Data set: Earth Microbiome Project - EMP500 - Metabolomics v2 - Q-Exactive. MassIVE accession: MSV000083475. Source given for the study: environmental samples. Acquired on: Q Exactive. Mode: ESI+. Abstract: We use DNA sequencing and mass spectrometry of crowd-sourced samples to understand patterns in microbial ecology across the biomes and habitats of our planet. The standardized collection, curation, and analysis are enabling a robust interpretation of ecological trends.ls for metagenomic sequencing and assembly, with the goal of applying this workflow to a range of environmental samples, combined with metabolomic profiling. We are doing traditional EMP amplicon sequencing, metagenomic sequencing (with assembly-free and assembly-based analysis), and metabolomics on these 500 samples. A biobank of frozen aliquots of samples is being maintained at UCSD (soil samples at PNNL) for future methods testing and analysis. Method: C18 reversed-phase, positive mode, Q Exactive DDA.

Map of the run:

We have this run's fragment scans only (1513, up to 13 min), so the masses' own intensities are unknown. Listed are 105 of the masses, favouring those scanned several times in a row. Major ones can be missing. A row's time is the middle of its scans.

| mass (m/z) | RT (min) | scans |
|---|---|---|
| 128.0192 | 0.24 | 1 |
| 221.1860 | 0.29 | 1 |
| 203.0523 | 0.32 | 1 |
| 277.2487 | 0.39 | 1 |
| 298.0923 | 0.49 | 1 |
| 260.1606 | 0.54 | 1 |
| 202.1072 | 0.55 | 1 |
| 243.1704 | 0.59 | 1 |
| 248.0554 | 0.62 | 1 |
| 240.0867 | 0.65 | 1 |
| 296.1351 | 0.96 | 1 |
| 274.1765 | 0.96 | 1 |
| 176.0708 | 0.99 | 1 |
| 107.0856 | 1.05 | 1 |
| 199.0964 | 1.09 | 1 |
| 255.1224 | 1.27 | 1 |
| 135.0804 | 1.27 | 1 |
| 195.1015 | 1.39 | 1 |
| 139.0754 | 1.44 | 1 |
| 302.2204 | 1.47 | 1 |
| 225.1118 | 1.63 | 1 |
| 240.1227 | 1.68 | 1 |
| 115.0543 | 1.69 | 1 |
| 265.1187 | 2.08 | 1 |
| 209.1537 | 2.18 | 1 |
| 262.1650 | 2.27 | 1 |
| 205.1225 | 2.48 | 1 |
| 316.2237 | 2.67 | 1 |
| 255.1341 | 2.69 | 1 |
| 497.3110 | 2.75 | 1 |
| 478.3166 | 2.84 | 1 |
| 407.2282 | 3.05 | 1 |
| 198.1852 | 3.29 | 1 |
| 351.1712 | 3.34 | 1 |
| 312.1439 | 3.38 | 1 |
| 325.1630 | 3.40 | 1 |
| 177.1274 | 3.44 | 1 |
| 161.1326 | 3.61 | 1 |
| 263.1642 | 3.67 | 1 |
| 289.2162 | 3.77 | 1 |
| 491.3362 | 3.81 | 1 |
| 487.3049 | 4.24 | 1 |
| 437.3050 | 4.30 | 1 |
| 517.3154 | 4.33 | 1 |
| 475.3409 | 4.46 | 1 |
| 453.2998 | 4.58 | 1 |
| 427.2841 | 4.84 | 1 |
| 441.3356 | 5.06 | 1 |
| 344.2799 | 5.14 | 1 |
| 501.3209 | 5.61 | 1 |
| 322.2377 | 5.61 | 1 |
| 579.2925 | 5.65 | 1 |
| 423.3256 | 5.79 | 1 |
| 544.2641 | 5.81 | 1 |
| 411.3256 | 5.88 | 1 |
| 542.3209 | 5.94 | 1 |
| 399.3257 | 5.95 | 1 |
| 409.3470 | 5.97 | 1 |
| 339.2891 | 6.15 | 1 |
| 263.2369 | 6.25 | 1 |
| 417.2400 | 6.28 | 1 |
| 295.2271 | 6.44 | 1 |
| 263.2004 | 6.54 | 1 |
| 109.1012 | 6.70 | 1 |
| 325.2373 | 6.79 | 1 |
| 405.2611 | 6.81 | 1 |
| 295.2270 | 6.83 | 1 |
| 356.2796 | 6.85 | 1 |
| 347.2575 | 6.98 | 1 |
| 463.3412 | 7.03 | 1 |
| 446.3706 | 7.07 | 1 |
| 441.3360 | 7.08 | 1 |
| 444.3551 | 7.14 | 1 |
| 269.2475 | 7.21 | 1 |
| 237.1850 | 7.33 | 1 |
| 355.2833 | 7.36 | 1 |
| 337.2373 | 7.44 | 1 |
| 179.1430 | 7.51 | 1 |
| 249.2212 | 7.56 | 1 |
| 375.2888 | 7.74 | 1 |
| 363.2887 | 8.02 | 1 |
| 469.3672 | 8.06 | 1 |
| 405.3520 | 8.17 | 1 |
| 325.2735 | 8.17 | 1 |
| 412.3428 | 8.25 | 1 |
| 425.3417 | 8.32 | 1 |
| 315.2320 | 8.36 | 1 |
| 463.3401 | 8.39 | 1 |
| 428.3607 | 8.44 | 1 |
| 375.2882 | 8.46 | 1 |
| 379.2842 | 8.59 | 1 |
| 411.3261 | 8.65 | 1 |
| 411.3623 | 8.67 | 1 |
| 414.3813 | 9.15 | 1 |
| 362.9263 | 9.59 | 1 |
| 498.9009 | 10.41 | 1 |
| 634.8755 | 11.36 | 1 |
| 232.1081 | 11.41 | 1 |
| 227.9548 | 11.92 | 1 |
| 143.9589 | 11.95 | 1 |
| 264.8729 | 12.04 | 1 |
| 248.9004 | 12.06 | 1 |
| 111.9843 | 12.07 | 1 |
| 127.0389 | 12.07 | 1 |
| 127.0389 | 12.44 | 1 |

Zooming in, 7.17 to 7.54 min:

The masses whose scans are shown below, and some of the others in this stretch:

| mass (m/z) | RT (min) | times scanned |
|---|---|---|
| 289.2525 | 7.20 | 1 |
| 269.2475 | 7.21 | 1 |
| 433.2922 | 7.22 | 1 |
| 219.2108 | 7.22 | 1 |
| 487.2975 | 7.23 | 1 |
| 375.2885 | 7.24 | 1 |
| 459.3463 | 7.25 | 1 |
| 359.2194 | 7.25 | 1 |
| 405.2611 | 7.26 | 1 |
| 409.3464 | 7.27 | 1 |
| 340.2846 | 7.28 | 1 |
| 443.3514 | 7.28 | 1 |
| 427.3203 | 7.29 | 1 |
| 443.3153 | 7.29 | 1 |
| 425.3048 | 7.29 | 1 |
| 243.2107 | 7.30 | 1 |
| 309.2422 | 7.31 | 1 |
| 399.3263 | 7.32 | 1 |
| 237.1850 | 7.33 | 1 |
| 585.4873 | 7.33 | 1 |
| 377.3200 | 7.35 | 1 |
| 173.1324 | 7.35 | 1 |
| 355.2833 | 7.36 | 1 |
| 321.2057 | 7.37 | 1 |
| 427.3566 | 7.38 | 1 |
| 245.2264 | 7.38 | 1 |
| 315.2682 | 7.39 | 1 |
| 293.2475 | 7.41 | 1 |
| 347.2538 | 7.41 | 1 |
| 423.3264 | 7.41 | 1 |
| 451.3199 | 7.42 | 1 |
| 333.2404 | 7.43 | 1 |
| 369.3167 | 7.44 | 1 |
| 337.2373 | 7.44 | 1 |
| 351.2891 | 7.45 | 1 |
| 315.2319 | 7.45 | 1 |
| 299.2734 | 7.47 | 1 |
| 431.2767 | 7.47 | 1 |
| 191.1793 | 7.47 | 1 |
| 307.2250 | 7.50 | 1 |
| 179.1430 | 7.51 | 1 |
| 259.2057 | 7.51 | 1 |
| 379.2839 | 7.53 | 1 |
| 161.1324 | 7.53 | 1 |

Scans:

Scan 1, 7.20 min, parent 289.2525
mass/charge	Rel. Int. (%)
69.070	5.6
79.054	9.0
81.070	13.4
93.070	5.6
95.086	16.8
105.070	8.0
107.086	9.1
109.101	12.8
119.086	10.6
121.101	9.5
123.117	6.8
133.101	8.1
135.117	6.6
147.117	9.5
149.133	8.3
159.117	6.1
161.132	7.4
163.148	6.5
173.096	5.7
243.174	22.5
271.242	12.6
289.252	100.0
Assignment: Ion formula C20H33O+; adduct and structure open.
Peak assignments:
  69.070 = C5H9+
  79.054 = C6H7+
  81.070 = C6H9+
  93.070 = C7H9+
  95.086 = C7H11+
  105.070 = C8H9+
  107.086 = C8H11+
  109.101 = C8H13+
  119.086 = C9H11+
  149.133 = C11H17+
  163.148 = C12H19+
  271.242 = C20H31+ (H2O lost)
  289.252 = C20H33O+ (precursor)

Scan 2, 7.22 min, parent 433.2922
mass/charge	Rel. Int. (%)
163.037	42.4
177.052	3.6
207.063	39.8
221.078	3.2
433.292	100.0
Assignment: Tentative composition C24H42NaO5+.
Peak assignments:
  163.037 = C7H8NaO3+
  177.052 = C8H10NaO3+
  207.063 = C9H12NaO4+
  221.078 = C10H14NaO4+
  433.292 = C24H42NaO5+ (precursor)
Candidates for C24H42O5 [M+Na]+, with the chance of each:
  28% CC(C)C(CC=C1CC(CO)(COC(=O)CC(C(C)C)C(C)C)OC1=O)C(C)C
  72% other

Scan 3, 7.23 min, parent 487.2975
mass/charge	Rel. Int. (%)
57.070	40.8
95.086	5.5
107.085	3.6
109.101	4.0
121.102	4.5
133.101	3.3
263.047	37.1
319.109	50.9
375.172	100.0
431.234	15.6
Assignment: Tentative composition C29H44O4P+.
Peak assignments:
  57.070 = C4H9+
  95.086 = C7H11+
  263.047 = C13H12O4P+
  319.109 = C17H20O4P+
  375.172 = C21H28O4P+
  431.234 = C25H36O4P+ (C4H8 lost)

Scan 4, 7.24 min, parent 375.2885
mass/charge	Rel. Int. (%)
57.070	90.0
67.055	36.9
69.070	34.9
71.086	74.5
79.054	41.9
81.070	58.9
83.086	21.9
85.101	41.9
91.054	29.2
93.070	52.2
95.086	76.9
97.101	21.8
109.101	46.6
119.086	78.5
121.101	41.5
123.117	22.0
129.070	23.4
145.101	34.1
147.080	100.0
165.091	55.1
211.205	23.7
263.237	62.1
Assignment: Tentative composition C24H39O3+.
Peak assignments:
  57.070 = C4H9+
  67.055 = C5H7+
  69.070 = C5H9+
  71.086 = C5H11+
  79.054 = C6H7+
  81.070 = C6H9+
  83.086 = C6H11+
  85.101 = C6H13+
  91.054 = C7H7+
  93.070 = C7H9+
  95.086 = C7H11+
  97.101 = C7H13+
  109.101 = C8H13+
  119.086 = C9H11+
  129.070 = C10H9+
  147.080 = C10H11O+
  165.091 = C10H13O2+
  211.205 = C14H27O+
  263.237 = C18H31O+

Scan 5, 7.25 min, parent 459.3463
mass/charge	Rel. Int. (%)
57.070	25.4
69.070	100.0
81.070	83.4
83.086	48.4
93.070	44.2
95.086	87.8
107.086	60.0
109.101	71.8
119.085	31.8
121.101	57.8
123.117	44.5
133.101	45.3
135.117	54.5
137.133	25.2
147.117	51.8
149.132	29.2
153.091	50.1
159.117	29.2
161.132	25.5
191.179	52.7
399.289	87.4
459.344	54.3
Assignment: Ranked ion formulas (unconfirmed): C29H47O4+, score 0.90. Assuming C29H47O4+: assigned product ions: 399.289 C26H39O3+, 191.179 C14H23+, 153.091 C9H13O2+, 149.132 C11H17+, 137.133 C10H17+, 119.085 C9H11+, 109.101 C8H13+, 107.086 C8H11+, 95.086 C7H11+, 93.070 C7H9+, 83.086 C6H11+, 81.070 C6H9+, 69.070 C5H9+, 57.070 C4H9+. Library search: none.

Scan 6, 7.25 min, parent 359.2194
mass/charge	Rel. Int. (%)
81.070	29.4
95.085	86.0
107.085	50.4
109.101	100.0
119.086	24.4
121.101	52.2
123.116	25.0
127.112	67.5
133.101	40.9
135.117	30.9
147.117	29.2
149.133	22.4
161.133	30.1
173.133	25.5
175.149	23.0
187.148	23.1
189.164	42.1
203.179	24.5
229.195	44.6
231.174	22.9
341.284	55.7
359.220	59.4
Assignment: Tentative composition C20H32NaO4+.
Peak assignments:
  81.070 = C6H9+
  95.085 = C7H11+
  107.085 = C8H11+
  109.101 = C8H13+
  119.086 = C9H11+
  127.112 = C8H15O+
  149.133 = C11H17+
  173.133 = C13H17+
  175.149 = C13H19+
  187.148 = C14H19+
  189.164 = C14H21+
  203.179 = C15H23+
  229.195 = C17H25+
  231.174 = C16H23O+
  359.220 = C20H32NaO4+ (precursor)

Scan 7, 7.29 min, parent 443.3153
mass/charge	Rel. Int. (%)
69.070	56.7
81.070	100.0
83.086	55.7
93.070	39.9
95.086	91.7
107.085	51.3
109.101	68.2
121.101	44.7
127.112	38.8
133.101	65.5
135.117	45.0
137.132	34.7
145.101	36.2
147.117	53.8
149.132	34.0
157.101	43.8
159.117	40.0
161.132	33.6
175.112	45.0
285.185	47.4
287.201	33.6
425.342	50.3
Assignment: Tentative composition C28H43O4+. This scan alone may not settle the call.
Peak assignments:
  69.070 = C5H9+
  81.070 = C6H9+
  83.086 = C6H11+
  93.070 = C7H9+
  95.086 = C7H11+
  107.085 = C8H11+
  109.101 = C8H13+
  127.112 = C8H15O+
  137.132 = C10H17+
  149.132 = C11H17+
  157.101 = C12H13+
  175.112 = C12H15O+
  285.185 = C19H25O2+
  287.201 = C19H27O2+

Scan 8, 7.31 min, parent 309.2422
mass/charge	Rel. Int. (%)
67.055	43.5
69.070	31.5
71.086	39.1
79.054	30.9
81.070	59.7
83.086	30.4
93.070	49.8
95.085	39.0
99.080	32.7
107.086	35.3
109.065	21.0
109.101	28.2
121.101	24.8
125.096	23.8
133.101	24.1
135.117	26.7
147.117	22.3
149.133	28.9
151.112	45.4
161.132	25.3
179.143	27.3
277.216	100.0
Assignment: Likely the lipid FA 18:3;O methyl ester (C19H32O3, [M+H]+).
Peak assignments:
  67.055 = C5H7+
  69.070 = C5H9+
  71.086 = C5H11+
  79.054 = C6H7+
  81.070 = C6H9+
  83.086 = C6H11+
  93.070 = C7H9+
  95.085 = C7H11+
  99.080 = C6H11O+
  107.086 = C8H11+
  109.065 = C7H9O+
  109.101 = C8H13+
  125.096 = C8H13O+
  149.133 = C11H17+
  151.112 = C10H15O+
  179.143 = C12H19O+
  277.216 = C18H29O2+ (CH4O lost)

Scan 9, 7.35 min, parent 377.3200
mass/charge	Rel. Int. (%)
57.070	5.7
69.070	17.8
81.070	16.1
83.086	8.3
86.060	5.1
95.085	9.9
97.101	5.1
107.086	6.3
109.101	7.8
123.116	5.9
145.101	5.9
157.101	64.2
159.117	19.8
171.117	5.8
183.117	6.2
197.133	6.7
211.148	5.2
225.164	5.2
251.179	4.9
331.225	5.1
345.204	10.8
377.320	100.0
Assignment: Ion formula C28H41+; adduct and structure open.
Peak assignments:
  57.070 = C4H9+
  69.070 = C5H9+
  81.070 = C6H9+
  83.086 = C6H11+
  95.085 = C7H11+
  97.101 = C7H13+
  107.086 = C8H11+
  109.101 = C8H13+
  157.101 = C12H13+
  171.117 = C13H15+
  183.117 = C14H15+
  197.133 = C15H17+
  211.148 = C16H19+
  225.164 = C17H21+
  251.179 = C19H23+
  377.320 = C28H41+ (precursor)
Candidates for C28H44O2 [M+H-2H2O]+, with the chance of each:
  6% CC1=C(C=CC2=CCCC3(C)C2CCC3C(C)C=CC(C)C(C)C)CC(O)CC1O
  5% CC(C)C(C)C=CC(C)C1CCC2C3=C(CCC21C)C1(C)CCC(O)CC1(O)C=C3 (in silico)
  89% other

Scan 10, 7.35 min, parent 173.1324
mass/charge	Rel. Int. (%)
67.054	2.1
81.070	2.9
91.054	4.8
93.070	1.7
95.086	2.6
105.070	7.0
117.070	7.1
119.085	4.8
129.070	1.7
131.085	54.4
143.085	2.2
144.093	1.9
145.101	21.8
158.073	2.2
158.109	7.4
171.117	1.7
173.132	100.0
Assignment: Ion formula C13H17+; adduct and structure open.
Peak assignments:
  81.070 = C6H9+ (C7H8 lost)
  91.054 = C7H7+ (C6H10 lost)
  95.086 = C7H11+ (C6H6 lost)
  105.070 = C8H9+ (C5H8 lost)
  117.070 = C9H9+ (C4H8 lost)
  119.085 = C9H11+ (C4H6 lost)
  158.109 = C12H14+•
  173.132 = C13H17+ (precursor)

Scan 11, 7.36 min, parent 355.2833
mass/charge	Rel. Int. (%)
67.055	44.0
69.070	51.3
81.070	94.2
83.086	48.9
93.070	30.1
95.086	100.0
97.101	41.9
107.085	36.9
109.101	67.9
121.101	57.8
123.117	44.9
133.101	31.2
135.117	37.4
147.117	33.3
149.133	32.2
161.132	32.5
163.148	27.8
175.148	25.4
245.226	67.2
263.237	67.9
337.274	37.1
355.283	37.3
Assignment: C21H39O4+; most likely C21H38O4 as [M+H]+. No structure assigned.
Peak assignments:
  67.055 = C5H7+
  69.070 = C5H9+
  81.070 = C6H9+
  83.086 = C6H11+
  93.070 = C7H9+
  95.086 = C7H11+
  97.101 = C7H13+
  107.085 = C8H11+
  109.101 = C8H13+
  149.133 = C11H17+
  163.148 = C12H19+
  175.148 = C13H19+
  245.226 = C18H29+
  263.237 = C18H31O+ (C3H8O3 lost)
  337.274 = C21H37O3+ (H2O lost)
  355.283 = C21H39O4+ (precursor)

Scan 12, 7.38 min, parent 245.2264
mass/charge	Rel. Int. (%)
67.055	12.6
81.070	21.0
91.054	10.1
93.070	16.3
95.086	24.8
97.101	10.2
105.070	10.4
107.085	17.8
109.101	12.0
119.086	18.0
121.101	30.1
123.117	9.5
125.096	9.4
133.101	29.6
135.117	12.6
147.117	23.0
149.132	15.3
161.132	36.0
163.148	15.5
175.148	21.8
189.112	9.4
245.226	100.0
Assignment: Ion formula C18H29+; adduct and structure open.
Peak assignments:
  67.055 = C5H7+
  81.070 = C6H9+
  91.054 = C7H7+
  93.070 = C7H9+
  95.086 = C7H11+
  97.101 = C7H13+
  105.070 = C8H9+
  107.085 = C8H11+
  109.101 = C8H13+
  119.086 = C9H11+
  149.132 = C11H17+ (C7H12 lost)
  163.148 = C12H19+ (C6H10 lost)
  175.148 = C13H19+ (C5H10 lost)
  245.226 = C18H29+ (precursor)

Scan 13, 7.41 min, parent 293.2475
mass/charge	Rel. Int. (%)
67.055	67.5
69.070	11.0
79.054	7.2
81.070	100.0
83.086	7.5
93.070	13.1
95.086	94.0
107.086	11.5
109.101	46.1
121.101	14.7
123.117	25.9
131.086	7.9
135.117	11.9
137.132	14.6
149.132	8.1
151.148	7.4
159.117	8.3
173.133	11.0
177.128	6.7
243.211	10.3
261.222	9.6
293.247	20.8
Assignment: A weak lead: FA 18:3 methyl ester, C19H32O2, [M+H]+.
Peak assignments:
  67.055 = C5H7+
  69.070 = C5H9+
  79.054 = C6H7+
  81.070 = C6H9+
  83.086 = C6H11+
  93.070 = C7H9+
  95.086 = C7H11+
  107.086 = C8H11+
  109.101 = C8H13+
  137.132 = C10H17+
  149.132 = C11H17+
  151.148 = C11H19+
  177.128 = C12H17O+
  243.211 = C18H27+
  261.222 = C18H29O+ (CH4O lost)
  293.247 = C19H33O2+ (precursor)

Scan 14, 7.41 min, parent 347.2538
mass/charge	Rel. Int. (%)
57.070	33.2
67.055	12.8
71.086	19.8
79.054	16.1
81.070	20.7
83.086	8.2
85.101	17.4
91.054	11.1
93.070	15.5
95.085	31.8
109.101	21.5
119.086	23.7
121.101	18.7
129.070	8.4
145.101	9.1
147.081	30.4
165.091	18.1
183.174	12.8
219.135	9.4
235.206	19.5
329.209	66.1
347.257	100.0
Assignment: Small ions: 129.070 C10H9+, 119.086 C9H11+, 109.101 C8H13+, 95.085 C7H11+, 93.070 C7H9+, 91.054 C7H7+, 85.101 C6H13+, 83.086 C6H11+, 81.070 C6H9+, 79.054 C6H7+, 71.086 C5H11+, 67.055 C5H7+. No confident formula. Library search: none.

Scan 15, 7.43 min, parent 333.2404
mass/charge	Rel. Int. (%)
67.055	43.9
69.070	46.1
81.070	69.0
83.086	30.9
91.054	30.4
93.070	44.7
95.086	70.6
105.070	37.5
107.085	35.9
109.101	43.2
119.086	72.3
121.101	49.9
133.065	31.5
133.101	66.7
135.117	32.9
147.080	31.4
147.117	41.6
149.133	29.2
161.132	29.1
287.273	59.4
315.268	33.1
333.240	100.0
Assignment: Tentative composition C19H34NaO3+. Another ion of the same compound would help confirm this.
Peak assignments:
  67.055 = C5H7+
  69.070 = C5H9+
  81.070 = C6H9+
  83.086 = C6H11+
  91.054 = C7H7+
  93.070 = C7H9+
  95.086 = C7H11+
  105.070 = C8H9+
  107.085 = C8H11+
  109.101 = C8H13+
  119.086 = C9H11+
  133.065 = C9H9O+
  147.080 = C10H11O+
  149.133 = C11H17+
  333.240 = C19H34NaO3+ (precursor)

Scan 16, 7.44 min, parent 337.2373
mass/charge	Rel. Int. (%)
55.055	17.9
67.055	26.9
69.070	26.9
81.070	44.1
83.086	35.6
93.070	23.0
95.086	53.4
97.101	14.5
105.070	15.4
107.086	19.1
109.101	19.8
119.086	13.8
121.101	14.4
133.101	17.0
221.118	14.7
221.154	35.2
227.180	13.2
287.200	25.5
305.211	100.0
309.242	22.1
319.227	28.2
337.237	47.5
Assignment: Ion formula C20H33O4+; adduct and structure open.
Peak assignments:
  55.055 = C4H7+
  67.055 = C5H7+
  69.070 = C5H9+
  81.070 = C6H9+
  83.086 = C6H11+
  93.070 = C7H9+
  95.086 = C7H11+
  97.101 = C7H13+
  105.070 = C8H9+
  107.086 = C8H11+
  109.101 = C8H13+
  119.086 = C9H11+
  221.154 = C14H21O2+
  227.180 = C17H23+
  287.200 = C19H27O2+
  305.211 = C19H29O3+ (CH4O lost)
  309.242 = C19H33O3+ (CO lost)
  319.227 = C20H31O3+ (H2O lost)
  337.237 = C20H33O4+ (precursor)

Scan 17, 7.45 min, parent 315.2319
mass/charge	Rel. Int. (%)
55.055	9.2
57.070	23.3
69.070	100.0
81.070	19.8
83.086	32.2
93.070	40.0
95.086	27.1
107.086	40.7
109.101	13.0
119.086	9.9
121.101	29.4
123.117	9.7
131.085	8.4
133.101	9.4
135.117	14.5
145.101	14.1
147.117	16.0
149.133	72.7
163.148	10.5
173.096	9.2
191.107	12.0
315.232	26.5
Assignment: Ion formula C21H31O2+; adduct and structure open.
Peak assignments:
  55.055 = C4H7+
  57.070 = C4H9+
  69.070 = C5H9+
  81.070 = C6H9+
  83.086 = C6H11+
  93.070 = C7H9+
  95.086 = C7H11+
  107.086 = C8H11+
  109.101 = C8H13+
  119.086 = C9H11+
  149.133 = C11H17+
  163.148 = C12H19+
  173.096 = C12H13O+
  191.107 = C12H15O2+
  315.232 = C21H31O2+ (precursor)

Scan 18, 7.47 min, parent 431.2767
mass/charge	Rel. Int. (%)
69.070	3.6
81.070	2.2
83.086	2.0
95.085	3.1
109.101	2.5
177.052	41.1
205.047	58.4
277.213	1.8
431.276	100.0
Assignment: Tentative composition C24H40NaO5+.
Peak assignments:
  69.070 = C5H9+
  95.085 = C7H11+
  109.101 = C8H13+
  177.052 = C8H10NaO3+
  205.047 = C9H10NaO4+
  431.276 = C24H40NaO5+ (precursor)

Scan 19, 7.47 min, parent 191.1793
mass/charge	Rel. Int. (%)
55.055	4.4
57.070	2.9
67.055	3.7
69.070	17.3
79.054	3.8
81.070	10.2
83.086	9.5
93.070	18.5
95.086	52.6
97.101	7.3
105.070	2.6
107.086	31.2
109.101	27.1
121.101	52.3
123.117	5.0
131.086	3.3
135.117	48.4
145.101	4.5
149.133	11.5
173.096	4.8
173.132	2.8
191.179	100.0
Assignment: Ion formula C14H23+; adduct and structure open.
Peak assignments:
  55.055 = C4H7+
  57.070 = C4H9+
  67.055 = C5H7+
  69.070 = C5H9+
  79.054 = C6H7+
  81.070 = C6H9+
  83.086 = C6H11+
  93.070 = C7H9+ (C7H14 lost)
  95.086 = C7H11+ (C7H12 lost)
  97.101 = C7H13+ (C7H10 lost)
  105.070 = C8H9+ (C6H14 lost)
  107.086 = C8H11+ (C6H12 lost)
  109.101 = C8H13+ (C6H10 lost)
  149.133 = C11H17+ (C3H6 lost)
  191.179 = C14H23+ (precursor)

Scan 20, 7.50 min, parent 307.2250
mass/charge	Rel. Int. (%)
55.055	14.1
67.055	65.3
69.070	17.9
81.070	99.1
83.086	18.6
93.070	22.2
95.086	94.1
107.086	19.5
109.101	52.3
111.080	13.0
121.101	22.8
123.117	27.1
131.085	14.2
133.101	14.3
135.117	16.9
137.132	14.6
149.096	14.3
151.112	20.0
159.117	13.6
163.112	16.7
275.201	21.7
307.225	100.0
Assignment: Tentative composition C17H32NaO3+. Another ion of the same compound would help confirm this.
Peak assignments:
  55.055 = C4H7+
  67.055 = C5H7+
  69.070 = C5H9+
  81.070 = C6H9+
  83.086 = C6H11+
  93.070 = C7H9+
  95.086 = C7H11+
  107.086 = C8H11+
  109.101 = C8H13+
  111.080 = C7H11O+
  137.132 = C10H17+
  149.096 = C10H13O+
  151.112 = C10H15O+
  163.112 = C11H15O+
  307.225 = C17H32NaO3+ (precursor)

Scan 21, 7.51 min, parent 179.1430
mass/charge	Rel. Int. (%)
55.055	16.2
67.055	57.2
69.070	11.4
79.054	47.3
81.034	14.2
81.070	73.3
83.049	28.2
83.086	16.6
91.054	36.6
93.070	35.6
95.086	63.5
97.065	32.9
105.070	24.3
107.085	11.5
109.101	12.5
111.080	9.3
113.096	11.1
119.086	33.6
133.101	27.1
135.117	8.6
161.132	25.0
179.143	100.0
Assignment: Ion formula C12H19O+; adduct and structure open.
Peak assignments:
  55.055 = C4H7+
  67.055 = C5H7+
  69.070 = C5H9+
  79.054 = C6H7+
  81.034 = C5H5O+ (C7H14 lost)
  81.070 = C6H9+ (C6H10O lost)
  83.049 = C5H7O+ (C7H12 lost)
  83.086 = C6H11+ (C6H8O lost)
  91.054 = C7H7+ (C5H12O lost)
  93.070 = C7H9+ (C5H10O lost)
  95.086 = C7H11+ (C5H8O lost)
  97.065 = C6H9O+ (C6H10 lost)
  105.070 = C8H9+ (C4H10O lost)
  107.085 = C8H11+ (C4H8O lost)
  109.101 = C8H13+ (C4H6O lost)
  111.080 = C7H11O+ (C5H8 lost)
  113.096 = C7H13O+ (C5H6 lost)
  119.086 = C9H11+ (C3H8O lost)
  179.143 = C12H19O+ (precursor)

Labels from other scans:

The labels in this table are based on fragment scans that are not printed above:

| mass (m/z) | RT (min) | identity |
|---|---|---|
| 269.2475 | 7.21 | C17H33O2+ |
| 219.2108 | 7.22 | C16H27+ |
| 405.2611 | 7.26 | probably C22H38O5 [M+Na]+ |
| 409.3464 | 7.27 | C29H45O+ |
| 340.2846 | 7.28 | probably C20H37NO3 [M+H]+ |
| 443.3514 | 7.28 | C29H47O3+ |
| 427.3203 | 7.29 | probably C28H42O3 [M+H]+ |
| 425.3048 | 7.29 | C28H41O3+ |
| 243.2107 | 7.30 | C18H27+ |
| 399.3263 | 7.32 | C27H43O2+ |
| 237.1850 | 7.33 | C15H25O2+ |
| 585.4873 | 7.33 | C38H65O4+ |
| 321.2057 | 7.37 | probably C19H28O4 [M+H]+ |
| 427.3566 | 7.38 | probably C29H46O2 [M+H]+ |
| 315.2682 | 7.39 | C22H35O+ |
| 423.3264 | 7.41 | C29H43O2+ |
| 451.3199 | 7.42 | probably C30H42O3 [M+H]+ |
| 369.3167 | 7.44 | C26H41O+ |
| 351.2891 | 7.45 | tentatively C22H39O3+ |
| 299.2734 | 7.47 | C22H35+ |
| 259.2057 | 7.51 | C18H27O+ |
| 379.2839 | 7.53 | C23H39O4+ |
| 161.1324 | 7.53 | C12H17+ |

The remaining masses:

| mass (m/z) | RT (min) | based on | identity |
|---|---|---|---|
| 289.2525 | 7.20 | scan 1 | C20H33O+ |
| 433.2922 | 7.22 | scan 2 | tentatively C24H42NaO5+ |
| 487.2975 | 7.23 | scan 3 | tentatively C29H44O4P+ |
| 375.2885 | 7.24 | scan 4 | tentatively C24H39O3+ |
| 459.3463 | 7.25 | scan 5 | unknown |
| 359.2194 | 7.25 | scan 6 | tentatively C20H32NaO4+ |
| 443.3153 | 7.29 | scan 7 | tentatively C28H43O4+ |
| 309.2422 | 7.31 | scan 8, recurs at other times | likely FA 18:3;O methyl ester, C19H32O3 [M+H]+ (perhaps background, or a peak's tail) |
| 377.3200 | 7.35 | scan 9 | C28H41+ |
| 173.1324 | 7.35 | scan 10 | C13H17+ |
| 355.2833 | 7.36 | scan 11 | probably C21H38O4 [M+H]+ |
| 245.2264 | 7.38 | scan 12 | C18H29+ |
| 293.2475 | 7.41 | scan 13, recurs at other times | tentatively FA 18:3 methyl ester, C19H32O2 [M+H]+ (perhaps background, or a peak's tail) |
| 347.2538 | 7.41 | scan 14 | unknown |
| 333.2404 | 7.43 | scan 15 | tentatively C19H34NaO3+ |
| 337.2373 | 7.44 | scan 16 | C20H33O4+ |
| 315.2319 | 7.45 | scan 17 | C21H31O2+ |
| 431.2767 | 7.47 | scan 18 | tentatively C24H40NaO5+ |
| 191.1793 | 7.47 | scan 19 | C14H23+ |
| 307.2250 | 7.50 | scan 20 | tentatively C17H32NaO3+ |
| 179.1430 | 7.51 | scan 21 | C12H19O+ |